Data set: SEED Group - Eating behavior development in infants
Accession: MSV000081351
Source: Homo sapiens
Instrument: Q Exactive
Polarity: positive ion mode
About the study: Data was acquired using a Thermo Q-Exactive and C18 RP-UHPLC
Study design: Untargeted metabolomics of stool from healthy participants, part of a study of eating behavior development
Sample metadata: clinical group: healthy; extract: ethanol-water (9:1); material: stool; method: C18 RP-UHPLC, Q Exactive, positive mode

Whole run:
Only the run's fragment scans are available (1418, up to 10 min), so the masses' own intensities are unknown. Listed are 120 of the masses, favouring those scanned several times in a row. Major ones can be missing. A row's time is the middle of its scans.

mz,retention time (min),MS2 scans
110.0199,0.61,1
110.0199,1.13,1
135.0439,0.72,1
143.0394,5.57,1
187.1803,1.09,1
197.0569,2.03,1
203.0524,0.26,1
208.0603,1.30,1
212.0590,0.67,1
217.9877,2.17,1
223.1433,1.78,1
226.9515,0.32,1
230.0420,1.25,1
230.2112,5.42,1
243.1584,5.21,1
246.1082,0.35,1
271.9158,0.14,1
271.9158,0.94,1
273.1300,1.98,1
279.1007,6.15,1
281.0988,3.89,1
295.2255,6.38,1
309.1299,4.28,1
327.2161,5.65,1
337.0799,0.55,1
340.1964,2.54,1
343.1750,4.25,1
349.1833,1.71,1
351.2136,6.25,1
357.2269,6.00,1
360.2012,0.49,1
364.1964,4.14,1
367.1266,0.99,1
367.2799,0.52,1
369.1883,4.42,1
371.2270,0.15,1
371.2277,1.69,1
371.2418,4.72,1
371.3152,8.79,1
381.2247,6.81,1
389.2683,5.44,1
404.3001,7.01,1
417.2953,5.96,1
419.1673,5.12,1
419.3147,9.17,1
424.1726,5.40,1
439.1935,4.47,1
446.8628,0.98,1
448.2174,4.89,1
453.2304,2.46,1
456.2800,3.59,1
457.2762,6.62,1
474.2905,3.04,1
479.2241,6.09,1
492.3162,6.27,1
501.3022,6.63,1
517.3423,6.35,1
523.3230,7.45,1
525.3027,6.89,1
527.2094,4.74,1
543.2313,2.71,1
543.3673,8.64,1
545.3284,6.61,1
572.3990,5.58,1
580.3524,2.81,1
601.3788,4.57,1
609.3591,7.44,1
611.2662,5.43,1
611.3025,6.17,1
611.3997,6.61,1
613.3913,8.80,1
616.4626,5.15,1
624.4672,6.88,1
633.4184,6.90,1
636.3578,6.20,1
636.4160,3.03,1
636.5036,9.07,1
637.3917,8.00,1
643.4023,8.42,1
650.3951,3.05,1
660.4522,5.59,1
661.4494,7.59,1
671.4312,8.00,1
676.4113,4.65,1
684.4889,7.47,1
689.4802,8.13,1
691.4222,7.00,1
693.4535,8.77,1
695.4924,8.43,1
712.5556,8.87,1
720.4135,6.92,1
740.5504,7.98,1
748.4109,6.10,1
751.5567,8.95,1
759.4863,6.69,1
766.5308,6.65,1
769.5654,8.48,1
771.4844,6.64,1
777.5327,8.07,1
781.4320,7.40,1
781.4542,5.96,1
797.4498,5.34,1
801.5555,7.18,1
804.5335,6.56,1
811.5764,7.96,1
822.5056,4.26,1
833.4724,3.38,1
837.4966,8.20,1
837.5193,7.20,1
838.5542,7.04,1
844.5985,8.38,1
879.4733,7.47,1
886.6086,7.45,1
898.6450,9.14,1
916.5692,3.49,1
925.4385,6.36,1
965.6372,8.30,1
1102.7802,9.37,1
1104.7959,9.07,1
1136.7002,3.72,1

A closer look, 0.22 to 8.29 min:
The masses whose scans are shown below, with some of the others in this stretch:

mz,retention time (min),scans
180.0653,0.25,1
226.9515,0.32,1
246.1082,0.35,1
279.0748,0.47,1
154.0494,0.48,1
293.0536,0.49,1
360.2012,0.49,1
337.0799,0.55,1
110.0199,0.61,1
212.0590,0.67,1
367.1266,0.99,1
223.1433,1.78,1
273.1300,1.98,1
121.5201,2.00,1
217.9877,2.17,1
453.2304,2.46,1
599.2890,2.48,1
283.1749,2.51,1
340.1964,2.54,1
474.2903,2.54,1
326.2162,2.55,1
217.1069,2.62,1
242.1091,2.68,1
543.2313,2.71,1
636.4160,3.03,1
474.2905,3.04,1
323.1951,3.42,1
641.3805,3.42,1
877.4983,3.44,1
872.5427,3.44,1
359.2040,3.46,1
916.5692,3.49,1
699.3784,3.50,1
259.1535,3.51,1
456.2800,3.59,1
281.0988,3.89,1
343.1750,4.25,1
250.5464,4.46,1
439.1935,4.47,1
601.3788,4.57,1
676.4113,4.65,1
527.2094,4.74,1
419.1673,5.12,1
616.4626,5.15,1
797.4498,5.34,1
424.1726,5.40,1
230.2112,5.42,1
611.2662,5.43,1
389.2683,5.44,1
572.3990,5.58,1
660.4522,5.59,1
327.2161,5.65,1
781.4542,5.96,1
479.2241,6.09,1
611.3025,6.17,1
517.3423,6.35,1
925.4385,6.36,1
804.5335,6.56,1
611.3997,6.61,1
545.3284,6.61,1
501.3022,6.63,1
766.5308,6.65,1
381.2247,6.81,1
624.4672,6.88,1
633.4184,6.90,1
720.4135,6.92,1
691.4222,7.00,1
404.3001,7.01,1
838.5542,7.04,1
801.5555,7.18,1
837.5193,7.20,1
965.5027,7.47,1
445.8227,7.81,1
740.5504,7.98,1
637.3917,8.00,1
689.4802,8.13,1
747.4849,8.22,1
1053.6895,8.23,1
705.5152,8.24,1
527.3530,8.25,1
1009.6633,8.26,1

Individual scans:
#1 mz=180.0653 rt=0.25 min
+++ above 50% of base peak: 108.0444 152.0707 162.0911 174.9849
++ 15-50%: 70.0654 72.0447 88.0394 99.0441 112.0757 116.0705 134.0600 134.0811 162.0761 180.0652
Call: Composition C9H10NO3+; not identified further. Estimated probability 1.00.
Peak assignments:
- 180.0652 C9H10NO3+ precursor
- 152.0707 C8H10NO2+ (CO lost)
- 134.0600 C8H8NO+ (CH2O2 lost)
- 108.0444 C6H6NO+ (C3H4O2 lost)
- 99.0441 C5H7O2+ (C4H3NO lost)
- 88.0394 C3H6NO2+ (C6H4O lost)
- 72.0447 C3H6NO+

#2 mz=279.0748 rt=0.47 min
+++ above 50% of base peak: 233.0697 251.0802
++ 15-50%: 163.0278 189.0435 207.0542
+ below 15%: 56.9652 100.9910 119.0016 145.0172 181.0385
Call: Reads as metal adduct ion. Estimated probability 0.60.

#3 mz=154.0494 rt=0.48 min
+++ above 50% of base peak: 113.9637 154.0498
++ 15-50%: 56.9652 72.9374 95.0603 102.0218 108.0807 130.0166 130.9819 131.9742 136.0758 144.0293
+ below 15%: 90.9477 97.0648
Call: Tentative composition C7H8NO3+. A better scan would help confirm this. Much of the strong signal is not assigned to this ion.

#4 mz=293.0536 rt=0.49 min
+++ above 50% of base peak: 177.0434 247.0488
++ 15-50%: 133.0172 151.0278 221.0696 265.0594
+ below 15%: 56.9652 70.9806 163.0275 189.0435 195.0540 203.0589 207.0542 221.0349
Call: Probably not a sample metabolite as such: calcium adduct ion, CaC9H17O8+. Estimated probability 0.74.

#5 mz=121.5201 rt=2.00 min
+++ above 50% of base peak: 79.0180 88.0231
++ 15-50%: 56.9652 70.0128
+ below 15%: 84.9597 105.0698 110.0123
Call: No formula scored well. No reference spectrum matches.

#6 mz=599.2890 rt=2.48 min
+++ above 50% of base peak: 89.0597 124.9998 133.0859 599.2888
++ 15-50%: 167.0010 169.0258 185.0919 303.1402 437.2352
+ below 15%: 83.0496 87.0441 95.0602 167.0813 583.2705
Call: Ion C24H48NaO15+, likely [M+Na]+ of C24H48O15; structure open. Estimated probability 0.92. Likely class: Organooxygen compounds. This ion alone may not settle the call.
Peak assignments:
- 599.2888 C24H48NaO15+ precursor
- 437.2352 C18H38NaO10+
- 89.0597 C4H9O2+
- 87.0441 C4H7O2+
- 83.0496 C5H7O+

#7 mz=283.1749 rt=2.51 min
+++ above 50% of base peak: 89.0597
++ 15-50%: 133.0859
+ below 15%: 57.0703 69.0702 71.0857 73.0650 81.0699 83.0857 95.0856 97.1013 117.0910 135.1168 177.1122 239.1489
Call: C12H26O7, [M+H]+: Hexaethylene glycol or an isomer (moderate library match). C(O)COCCOCCOCCOCCOCCO.
Peak assignments:
- 239.1489 C10H23O6+ (C2H4O lost)
- 177.1122 C8H17O4+
- 89.0597 C4H9O2+

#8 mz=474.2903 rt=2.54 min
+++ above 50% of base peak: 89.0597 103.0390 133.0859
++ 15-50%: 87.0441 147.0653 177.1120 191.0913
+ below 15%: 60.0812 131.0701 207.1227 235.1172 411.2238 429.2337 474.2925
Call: Ion C20H44NO11+, likely [M+NH4]+ of C20H40O11; structure open. Estimated probability 0.97.
Ranked candidates for C20H40O11 [M+NH4]+:
- CCOC(=O)COCCOCCOCCOCCOCCOCCOCCOCCO (in silico), p=0.19
- something else, p=0.81
Peak assignments:
- 474.2925 C20H44NO11+ precursor
- 429.2337 C18H37O11+ (C2H7N lost)
- 235.1172 C10H19O6+
- 207.1227 C9H19O5+
- 191.0913 C8H15O5+
- 177.1120 C8H17O4+
- 147.0653 C6H11O4+
- 131.0701 C6H11O3+
- 103.0390 C4H7O3+
- 89.0597 C4H9O2+
- 87.0441 C4H7O2+

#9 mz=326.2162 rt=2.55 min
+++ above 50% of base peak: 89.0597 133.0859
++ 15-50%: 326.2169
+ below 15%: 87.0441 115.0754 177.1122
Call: Ion C14H32NO7+, likely [M+NH4]+ of C14H28O7; structure open. Estimated probability 0.93.
Ranked candidates:
- 21-Crown-7, C1COCCOCCOCCOCCOCCOCCO1 as [M+NH4]+, p=0.45
- C=COCCOCCOCCOCCOCCOCCO as [M+NH4]+, p=0.12
- 2-methyl-1,3,6,9,12,15,18-heptaoxacycloicosane, CC1OCCOCCOCCOCCOCCOCCO1 as [M+NH4]+, p=0.07
- NCCOCCOCCOCCOCCOCCOCCO as [M+H]+, p=0.03
- something else, p=0.33
Peak assignments:
- 326.2169 C14H32NO7+ precursor
- 177.1122 C8H17O4+
- 115.0754 C6H11O2+
- 89.0597 C4H9O2+
- 87.0441 C4H7O2+

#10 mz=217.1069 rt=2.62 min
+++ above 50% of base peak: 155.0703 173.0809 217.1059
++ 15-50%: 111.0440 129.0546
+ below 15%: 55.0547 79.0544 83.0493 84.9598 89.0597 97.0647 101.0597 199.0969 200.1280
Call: Composition C10H17O5+; not identified further. Estimated probability 0.99.
Peak assignments:
- 217.1059 C10H17O5+ precursor
- 199.0969 C10H15O4+ (H2O lost)
- 173.0809 C8H13O4+ (C2H4O lost)
- 155.0703 C8H11O3+ (C2H6O2 lost)
- 129.0546 C6H9O3+ (C4H8O2 lost)
- 111.0440 C6H7O2+
- 101.0597 C5H9O2+
- 97.0647 C6H9O+
- 89.0597 C4H9O2+
- 83.0493 C5H7O+
- 79.0544 C6H7+
- 55.0547 C4H7+

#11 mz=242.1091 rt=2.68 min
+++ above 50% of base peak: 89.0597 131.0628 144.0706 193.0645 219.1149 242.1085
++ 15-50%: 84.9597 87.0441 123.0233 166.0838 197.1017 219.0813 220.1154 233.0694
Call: No formula scored well. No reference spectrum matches.

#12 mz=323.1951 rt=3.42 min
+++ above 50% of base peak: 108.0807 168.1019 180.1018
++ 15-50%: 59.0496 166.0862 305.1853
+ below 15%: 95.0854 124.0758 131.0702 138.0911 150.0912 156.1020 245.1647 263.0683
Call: Tentative composition C17H27N2O4+. Estimated probability 0.64.
Peak assignments:
- 305.1853 C17H25N2O3+ (H2O lost)
- 245.1647 C15H21N2O+ (C2H6O3 lost)
- 180.1018 C10H14NO2+
- 168.1019 C9H14NO2+
- 166.0862 C9H12NO2+
- 156.1020 C8H14NO2+
- 150.0912 C9H12NO+
- 138.0911 C8H12NO+
- 131.0702 C6H11O3+
- 124.0758 C7H10NO+
- 108.0807 C7H10N+
- 95.0854 C7H11+
- 59.0496 C3H7O+

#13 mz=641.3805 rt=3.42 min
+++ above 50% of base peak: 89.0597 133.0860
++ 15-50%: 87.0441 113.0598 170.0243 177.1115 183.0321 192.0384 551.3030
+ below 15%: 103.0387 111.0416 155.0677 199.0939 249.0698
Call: By mass alone: 113.0598 C6H9O2+, 103.0387 C4H7O3+, 89.0597 C4H9O2+, 87.0441 C4H7O2+. No formula scored well. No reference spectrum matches.

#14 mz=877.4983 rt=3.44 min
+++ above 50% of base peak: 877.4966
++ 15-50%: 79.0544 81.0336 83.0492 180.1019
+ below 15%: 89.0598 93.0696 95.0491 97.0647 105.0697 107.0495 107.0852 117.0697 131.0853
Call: [M+Na]+ of C38H78O20; best candidate, uncertain: OCCOCCOCCOCCOCCOCCOCCOCCOCCOCCOCCOCCOCCOCCOCCOCCOCCOCCOCCO. Estimated probability 0.68. Likely class: Organooxygen compounds. This ion alone may not settle the call.
Peak assignments:
- 877.4966 C38H78NaO20+ precursor
- 131.0853 C10H11+
- 117.0697 C9H9+
- 107.0852 C8H11+
- 107.0495 C7H7O+
- 105.0697 C8H9+
- 97.0647 C6H9O+
- 95.0491 C6H7O+
- 93.0696 C7H9+
- 89.0598 C4H9O2+
- 83.0492 C5H7O+
- 81.0336 C5H5O+
- 79.0544 C6H7+

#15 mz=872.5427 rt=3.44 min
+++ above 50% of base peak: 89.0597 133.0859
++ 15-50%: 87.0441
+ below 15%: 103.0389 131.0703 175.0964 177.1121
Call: Comes out with scan 14, and the two masses fit one molecule, C38H78O20, as [M+Na]+ there and [M+NH4]+ here. [M+NH4]+ of C38H78O20, probably OCCOCCOCCOCCOCCOCCOCCOCCOCCOCCOCCOCCOCCOCCOCCOCCOCCOCCOCCO. Estimated probability 0.73. Likely class: Organooxygen compounds.
Ranked candidates for C38H78O20 [M+NH4]+:
- OCCOCCOCCOCCOCCOCCOCCOCCOCCOCCOCCOCCOCCOCCOCCOCCOCCOCCOCCO, p=0.73
- something else, p=0.27
Peak assignments:
- 177.1121 C8H17O4+ (piece *CCOCCOCCOCCO)
- 175.0964 C8H15O4+
- 131.0703 C6H11O3+
- 103.0389 C4H7O3+
- 89.0597 C4H9O2+ (piece *CCOCCO)
- 87.0441 C4H7O2+

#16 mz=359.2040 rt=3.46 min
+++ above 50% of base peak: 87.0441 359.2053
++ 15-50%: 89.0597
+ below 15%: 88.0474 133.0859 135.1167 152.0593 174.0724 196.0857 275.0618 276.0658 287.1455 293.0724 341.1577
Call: Tentative composition C16H32NaO7+. Estimated probability 0.63.
Peak assignments:
- 359.2053 C16H32NaO7+ precursor
- 287.1455 C12H24NaO6+ (C4H8O lost)
- 135.1167 C10H15+
- 89.0597 C4H9O2+
- 87.0441 C4H7O2+

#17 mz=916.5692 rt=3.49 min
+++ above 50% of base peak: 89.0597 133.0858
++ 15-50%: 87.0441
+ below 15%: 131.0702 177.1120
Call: [M+NH4]+ of C40H82O21, probably OCCOCCOCCOCCOCCOCCOCCOCCOCCOCCOCCOCCOCCOCCOCCOCCOCCOCCOCCOCCO. Estimated probability 0.77.
Ranked candidates for C40H82O21 [M+NH4]+:
- OCCOCCOCCOCCOCCOCCOCCOCCOCCOCCOCCOCCOCCOCCOCCOCCOCCOCCOCCOCCO, p=0.77
- something else, p=0.23
Peak assignments:
- 177.1120 C8H17O4+ (piece *CCOCCOCCOCCO)
- 131.0702 C6H11O3+
- 89.0597 C4H9O2+ (piece *CCOCCO)
- 87.0441 C4H7O2+

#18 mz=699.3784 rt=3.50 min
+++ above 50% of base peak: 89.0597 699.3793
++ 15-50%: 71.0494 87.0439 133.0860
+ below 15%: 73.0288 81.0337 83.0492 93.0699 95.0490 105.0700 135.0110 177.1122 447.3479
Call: Tentative composition C30H60NaO16+. This ion alone may not settle the call. Estimated probability 0.68.
Peak assignments:
- 699.3793 C30H60NaO16+ precursor
- 447.3479 C28H47O4+
- 177.1122 C8H17O4+
- 105.0700 C8H9+
- 95.0490 C6H7O+
- 93.0699 C7H9+
- 89.0597 C4H9O2+
- 87.0439 C4H7O2+
- 83.0492 C5H7O+
- 81.0337 C5H5O+
- 73.0288 C3H5O2+
- 71.0494 C4H7O+

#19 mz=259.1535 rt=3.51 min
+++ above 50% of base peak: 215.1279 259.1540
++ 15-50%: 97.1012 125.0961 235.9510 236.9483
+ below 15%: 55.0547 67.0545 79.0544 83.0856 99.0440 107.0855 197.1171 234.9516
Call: Ion C13H23O5+, likely [M+H]+ of C13H22O5; structure open. Estimated probability 0.74.
Ranked candidates:
- 1,4,7-trioxacyclohexadecane-8,16-dione, O=C1CCCCCCCC(=O)OCCOCCO1 as [M+H]+, p=0.37
- bis(2-hydroxyethyl) nonanedioate, O=C(CCCCCCCC(=O)OCCO)OCCO as [M+H-H2O]+, p=0.06
- something else, p=0.57
Peak assignments:
- 259.1540 C13H23O5+ precursor
- 215.1279 C11H19O4+ (C2H4O lost)
- 197.1171 C11H17O3+ (C2H6O2 lost)
- 125.0961 C8H13O+
- 107.0855 C8H11+
- 99.0440 C5H7O2+
- 97.1012 C7H13+
- 83.0856 C6H11+
- 79.0544 C6H7+
- 67.0545 C5H7+
- 55.0547 C4H7+

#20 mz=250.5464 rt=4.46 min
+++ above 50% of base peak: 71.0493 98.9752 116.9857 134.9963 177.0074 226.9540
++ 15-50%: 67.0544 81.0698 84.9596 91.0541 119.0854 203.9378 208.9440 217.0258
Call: No formula scored well. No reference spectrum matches.

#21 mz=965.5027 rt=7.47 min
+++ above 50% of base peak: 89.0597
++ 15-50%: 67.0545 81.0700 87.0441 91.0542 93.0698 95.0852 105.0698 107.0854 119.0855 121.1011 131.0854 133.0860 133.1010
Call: By mass alone: 131.0854 C10H11+, 121.1011 C9H13+, 119.0855 C9H11+, 107.0854 C8H11+, 105.0698 C8H9+, 95.0852 C7H11+, 93.0698 C7H9+, 91.0542 C7H7+, 89.0597 C4H9O2+, 87.0441 C4H7O2+, 81.0700 C6H9+, 67.0545 C5H7+. No formula scored well. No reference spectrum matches.

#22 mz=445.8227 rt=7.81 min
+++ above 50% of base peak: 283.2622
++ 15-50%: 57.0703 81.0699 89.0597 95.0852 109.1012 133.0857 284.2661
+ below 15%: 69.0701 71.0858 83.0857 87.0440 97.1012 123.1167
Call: By mass alone: 123.1167 C9H15+, 109.1012 C8H13+, 97.1012 C7H13+, 95.0852 C7H11+, 89.0597 C4H9O2+, 87.0440 C4H7O2+, 83.0857 C6H11+, 81.0699 C6H9+, 71.0858 C5H11+, 69.0701 C5H9+, 57.0703 C4H9+. No formula scored well. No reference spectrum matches.

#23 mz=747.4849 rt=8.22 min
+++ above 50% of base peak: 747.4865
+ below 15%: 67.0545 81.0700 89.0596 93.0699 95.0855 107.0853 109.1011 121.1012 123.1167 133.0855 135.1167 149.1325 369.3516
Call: By mass alone: 149.1325 C11H17+, 135.1167 C10H15+, 123.1167 C9H15+, 121.1012 C9H13+, 109.1011 C8H13+, 107.0853 C8H11+, 95.0855 C7H11+, 93.0699 C7H9+, 89.0596 C4H9O2+, 81.0700 C6H9+, 67.0545 C5H7+. Ranked ion formulas (unconfirmed): C34H71N2O15+, score 0.13. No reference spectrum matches.

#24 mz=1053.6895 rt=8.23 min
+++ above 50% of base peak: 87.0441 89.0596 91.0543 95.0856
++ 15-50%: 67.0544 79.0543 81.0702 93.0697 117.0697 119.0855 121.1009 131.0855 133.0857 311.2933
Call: Ion C52H102NaO19+, likely [M+Na]+ of C52H102O19; structure open. This ion alone may not settle the call. Estimated probability 0.72.
Peak assignments:
- 131.0855 C10H11+
- 121.1009 C9H13+
- 119.0855 C9H11+
- 117.0697 C9H9+
- 95.0856 C7H11+
- 93.0697 C7H9+
- 91.0543 C7H7+
- 89.0596 C4H9O2+
- 87.0441 C4H7O2+
- 81.0702 C6H9+
- 79.0543 C6H7+
- 67.0544 C5H7+

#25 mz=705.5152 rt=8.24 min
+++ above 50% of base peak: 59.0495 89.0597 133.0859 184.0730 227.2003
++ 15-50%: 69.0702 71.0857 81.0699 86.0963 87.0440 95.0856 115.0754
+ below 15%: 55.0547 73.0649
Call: By mass alone: 115.0754 C6H11O2+, 95.0856 C7H11+, 89.0597 C4H9O2+, 87.0440 C4H7O2+, 86.0963 C5H12N+, 81.0699 C6H9+, 73.0649 C4H9O+, 71.0857 C5H11+, 69.0702 C5H9+, 59.0495 C3H7O+. No formula scored well. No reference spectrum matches.

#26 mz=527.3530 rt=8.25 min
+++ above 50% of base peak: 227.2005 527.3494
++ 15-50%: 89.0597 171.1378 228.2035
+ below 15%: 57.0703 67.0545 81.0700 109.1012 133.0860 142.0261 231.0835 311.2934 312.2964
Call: By mass alone: 171.1378 C10H19O2+, 109.1012 C8H13+, 89.0597 C4H9O2+, 81.0700 C6H9+, 67.0545 C5H7+, 57.0703 C4H9+. No formula scored well. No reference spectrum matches.

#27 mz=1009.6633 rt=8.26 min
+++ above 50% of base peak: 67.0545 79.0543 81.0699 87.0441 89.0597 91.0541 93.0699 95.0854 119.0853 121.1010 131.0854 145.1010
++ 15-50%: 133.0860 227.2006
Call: By mass alone: 145.1010 C11H13+, 131.0854 C10H11+, 121.1010 C9H13+, 119.0853 C9H11+, 95.0854 C7H11+, 93.0699 C7H9+, 91.0541 C7H7+, 89.0597 C4H9O2+, 87.0441 C4H7O2+, 81.0699 C6H9+, 79.0543 C6H7+, 67.0545 C5H7+. No formula scored well. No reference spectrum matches.

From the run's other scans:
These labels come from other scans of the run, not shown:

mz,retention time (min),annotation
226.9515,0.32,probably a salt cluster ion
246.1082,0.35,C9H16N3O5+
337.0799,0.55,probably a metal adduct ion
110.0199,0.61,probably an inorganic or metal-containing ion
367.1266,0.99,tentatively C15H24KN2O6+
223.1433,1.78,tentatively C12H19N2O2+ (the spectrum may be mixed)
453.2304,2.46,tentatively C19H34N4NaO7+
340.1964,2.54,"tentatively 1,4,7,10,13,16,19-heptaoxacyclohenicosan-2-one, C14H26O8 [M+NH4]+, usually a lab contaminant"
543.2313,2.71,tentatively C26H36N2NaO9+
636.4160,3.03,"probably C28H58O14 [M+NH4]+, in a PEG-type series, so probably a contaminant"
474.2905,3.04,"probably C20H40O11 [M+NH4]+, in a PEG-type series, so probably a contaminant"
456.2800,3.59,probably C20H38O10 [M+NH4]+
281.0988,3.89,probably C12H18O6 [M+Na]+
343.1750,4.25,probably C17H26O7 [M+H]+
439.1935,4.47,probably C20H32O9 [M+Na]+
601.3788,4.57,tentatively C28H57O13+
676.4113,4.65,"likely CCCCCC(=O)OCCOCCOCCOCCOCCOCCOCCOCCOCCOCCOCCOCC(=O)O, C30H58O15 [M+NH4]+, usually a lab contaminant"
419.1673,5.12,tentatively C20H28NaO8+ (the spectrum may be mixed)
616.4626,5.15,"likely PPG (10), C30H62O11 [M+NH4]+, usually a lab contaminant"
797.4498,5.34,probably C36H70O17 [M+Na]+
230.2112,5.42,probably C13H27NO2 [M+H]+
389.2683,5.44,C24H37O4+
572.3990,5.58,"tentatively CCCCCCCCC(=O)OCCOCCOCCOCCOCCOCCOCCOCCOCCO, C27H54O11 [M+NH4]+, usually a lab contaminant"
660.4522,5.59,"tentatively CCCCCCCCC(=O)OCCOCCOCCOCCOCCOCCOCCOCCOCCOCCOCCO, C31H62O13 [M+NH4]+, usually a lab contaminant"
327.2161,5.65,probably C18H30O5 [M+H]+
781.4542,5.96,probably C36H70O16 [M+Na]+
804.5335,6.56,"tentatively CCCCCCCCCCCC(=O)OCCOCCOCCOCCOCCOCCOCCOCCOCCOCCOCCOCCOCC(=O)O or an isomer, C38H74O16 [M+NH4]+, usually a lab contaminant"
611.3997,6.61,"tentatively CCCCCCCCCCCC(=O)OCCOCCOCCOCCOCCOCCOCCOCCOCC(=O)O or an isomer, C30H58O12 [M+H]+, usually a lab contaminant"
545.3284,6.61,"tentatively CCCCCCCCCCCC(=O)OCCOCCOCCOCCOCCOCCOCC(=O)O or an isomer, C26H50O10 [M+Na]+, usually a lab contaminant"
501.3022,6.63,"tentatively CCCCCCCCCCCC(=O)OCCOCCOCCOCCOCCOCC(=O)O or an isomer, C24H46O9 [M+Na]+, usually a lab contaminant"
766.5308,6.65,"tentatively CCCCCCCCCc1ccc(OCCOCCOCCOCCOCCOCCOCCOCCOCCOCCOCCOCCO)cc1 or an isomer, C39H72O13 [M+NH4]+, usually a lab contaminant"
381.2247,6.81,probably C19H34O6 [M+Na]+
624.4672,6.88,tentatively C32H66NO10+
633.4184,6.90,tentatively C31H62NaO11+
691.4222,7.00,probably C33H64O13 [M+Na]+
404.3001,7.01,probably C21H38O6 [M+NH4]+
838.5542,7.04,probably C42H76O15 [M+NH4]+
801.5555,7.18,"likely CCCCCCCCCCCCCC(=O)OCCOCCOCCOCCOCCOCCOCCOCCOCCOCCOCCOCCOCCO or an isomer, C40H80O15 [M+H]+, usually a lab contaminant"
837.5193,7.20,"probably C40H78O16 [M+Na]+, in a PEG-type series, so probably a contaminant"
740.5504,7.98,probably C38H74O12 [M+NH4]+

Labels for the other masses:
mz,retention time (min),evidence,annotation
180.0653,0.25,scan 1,C9H10NO3+
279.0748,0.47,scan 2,probably a metal adduct ion
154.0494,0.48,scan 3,tentatively C7H8NO3+ (the spectrum may be mixed)
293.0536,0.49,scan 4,probably a calcium adduct ion
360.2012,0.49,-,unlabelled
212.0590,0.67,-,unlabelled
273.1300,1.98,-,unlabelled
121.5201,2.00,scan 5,unlabelled
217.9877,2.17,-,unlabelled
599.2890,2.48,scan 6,probably C24H48O15 [M+Na]+
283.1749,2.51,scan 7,"tentatively Hexaethylene glycol or an isomer, C12H26O7 [M+H]+, usually a lab contaminant"
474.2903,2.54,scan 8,"probably C20H40O11 [M+NH4]+, in a PEG-type series, so probably a contaminant"
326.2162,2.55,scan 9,probably C14H28O7 [M+NH4]+
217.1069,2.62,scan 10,C10H17O5+
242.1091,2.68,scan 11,unlabelled
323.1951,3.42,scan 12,tentatively C17H27N2O4+
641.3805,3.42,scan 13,unlabelled
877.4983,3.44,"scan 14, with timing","probably [M+Na]+ of the molecule that gives 872.5427 (C38H78O20), usually a lab contaminant"
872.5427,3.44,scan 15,"likely OCCOCCOCCOCCOCCOCCOCCOCCOCCOCCOCCOCCOCCOCCOCCOCCOCCOCCOCCO, C38H78O20 [M+NH4]+, usually a lab contaminant"
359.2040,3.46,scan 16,tentatively C16H32NaO7+
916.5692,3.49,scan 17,"likely OCCOCCOCCOCCOCCOCCOCCOCCOCCOCCOCCOCCOCCOCCOCCOCCOCCOCCOCCOCCO, C40H82O21 [M+NH4]+, usually a lab contaminant"
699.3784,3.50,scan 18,tentatively C30H60NaO16+
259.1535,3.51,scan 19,probably C13H22O5 [M+H]+
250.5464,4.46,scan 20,unlabelled
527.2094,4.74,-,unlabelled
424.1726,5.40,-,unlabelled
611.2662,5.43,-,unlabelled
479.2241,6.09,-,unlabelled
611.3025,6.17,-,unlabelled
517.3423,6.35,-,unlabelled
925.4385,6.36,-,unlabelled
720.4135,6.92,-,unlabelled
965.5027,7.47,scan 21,unlabelled
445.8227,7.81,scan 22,unlabelled
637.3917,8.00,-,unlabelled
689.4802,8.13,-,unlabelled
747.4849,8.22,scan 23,unlabelled
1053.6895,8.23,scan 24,probably C52H102O19 [M+Na]+
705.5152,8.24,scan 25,unlabelled
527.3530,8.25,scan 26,unlabelled
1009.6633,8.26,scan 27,unlabelled

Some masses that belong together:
- At 3.44 min, 2 masses probably come from one molecule, likely OCCOCCOCCOCCOCCOCCOCCOCCOCCOCCOCCOCCOCCOCCOCCOCCOCCOCCOCCO (C38H78O20), usually a lab contaminant: 872.5427 [M+NH4]+ and 877.4983 [M+Na]+.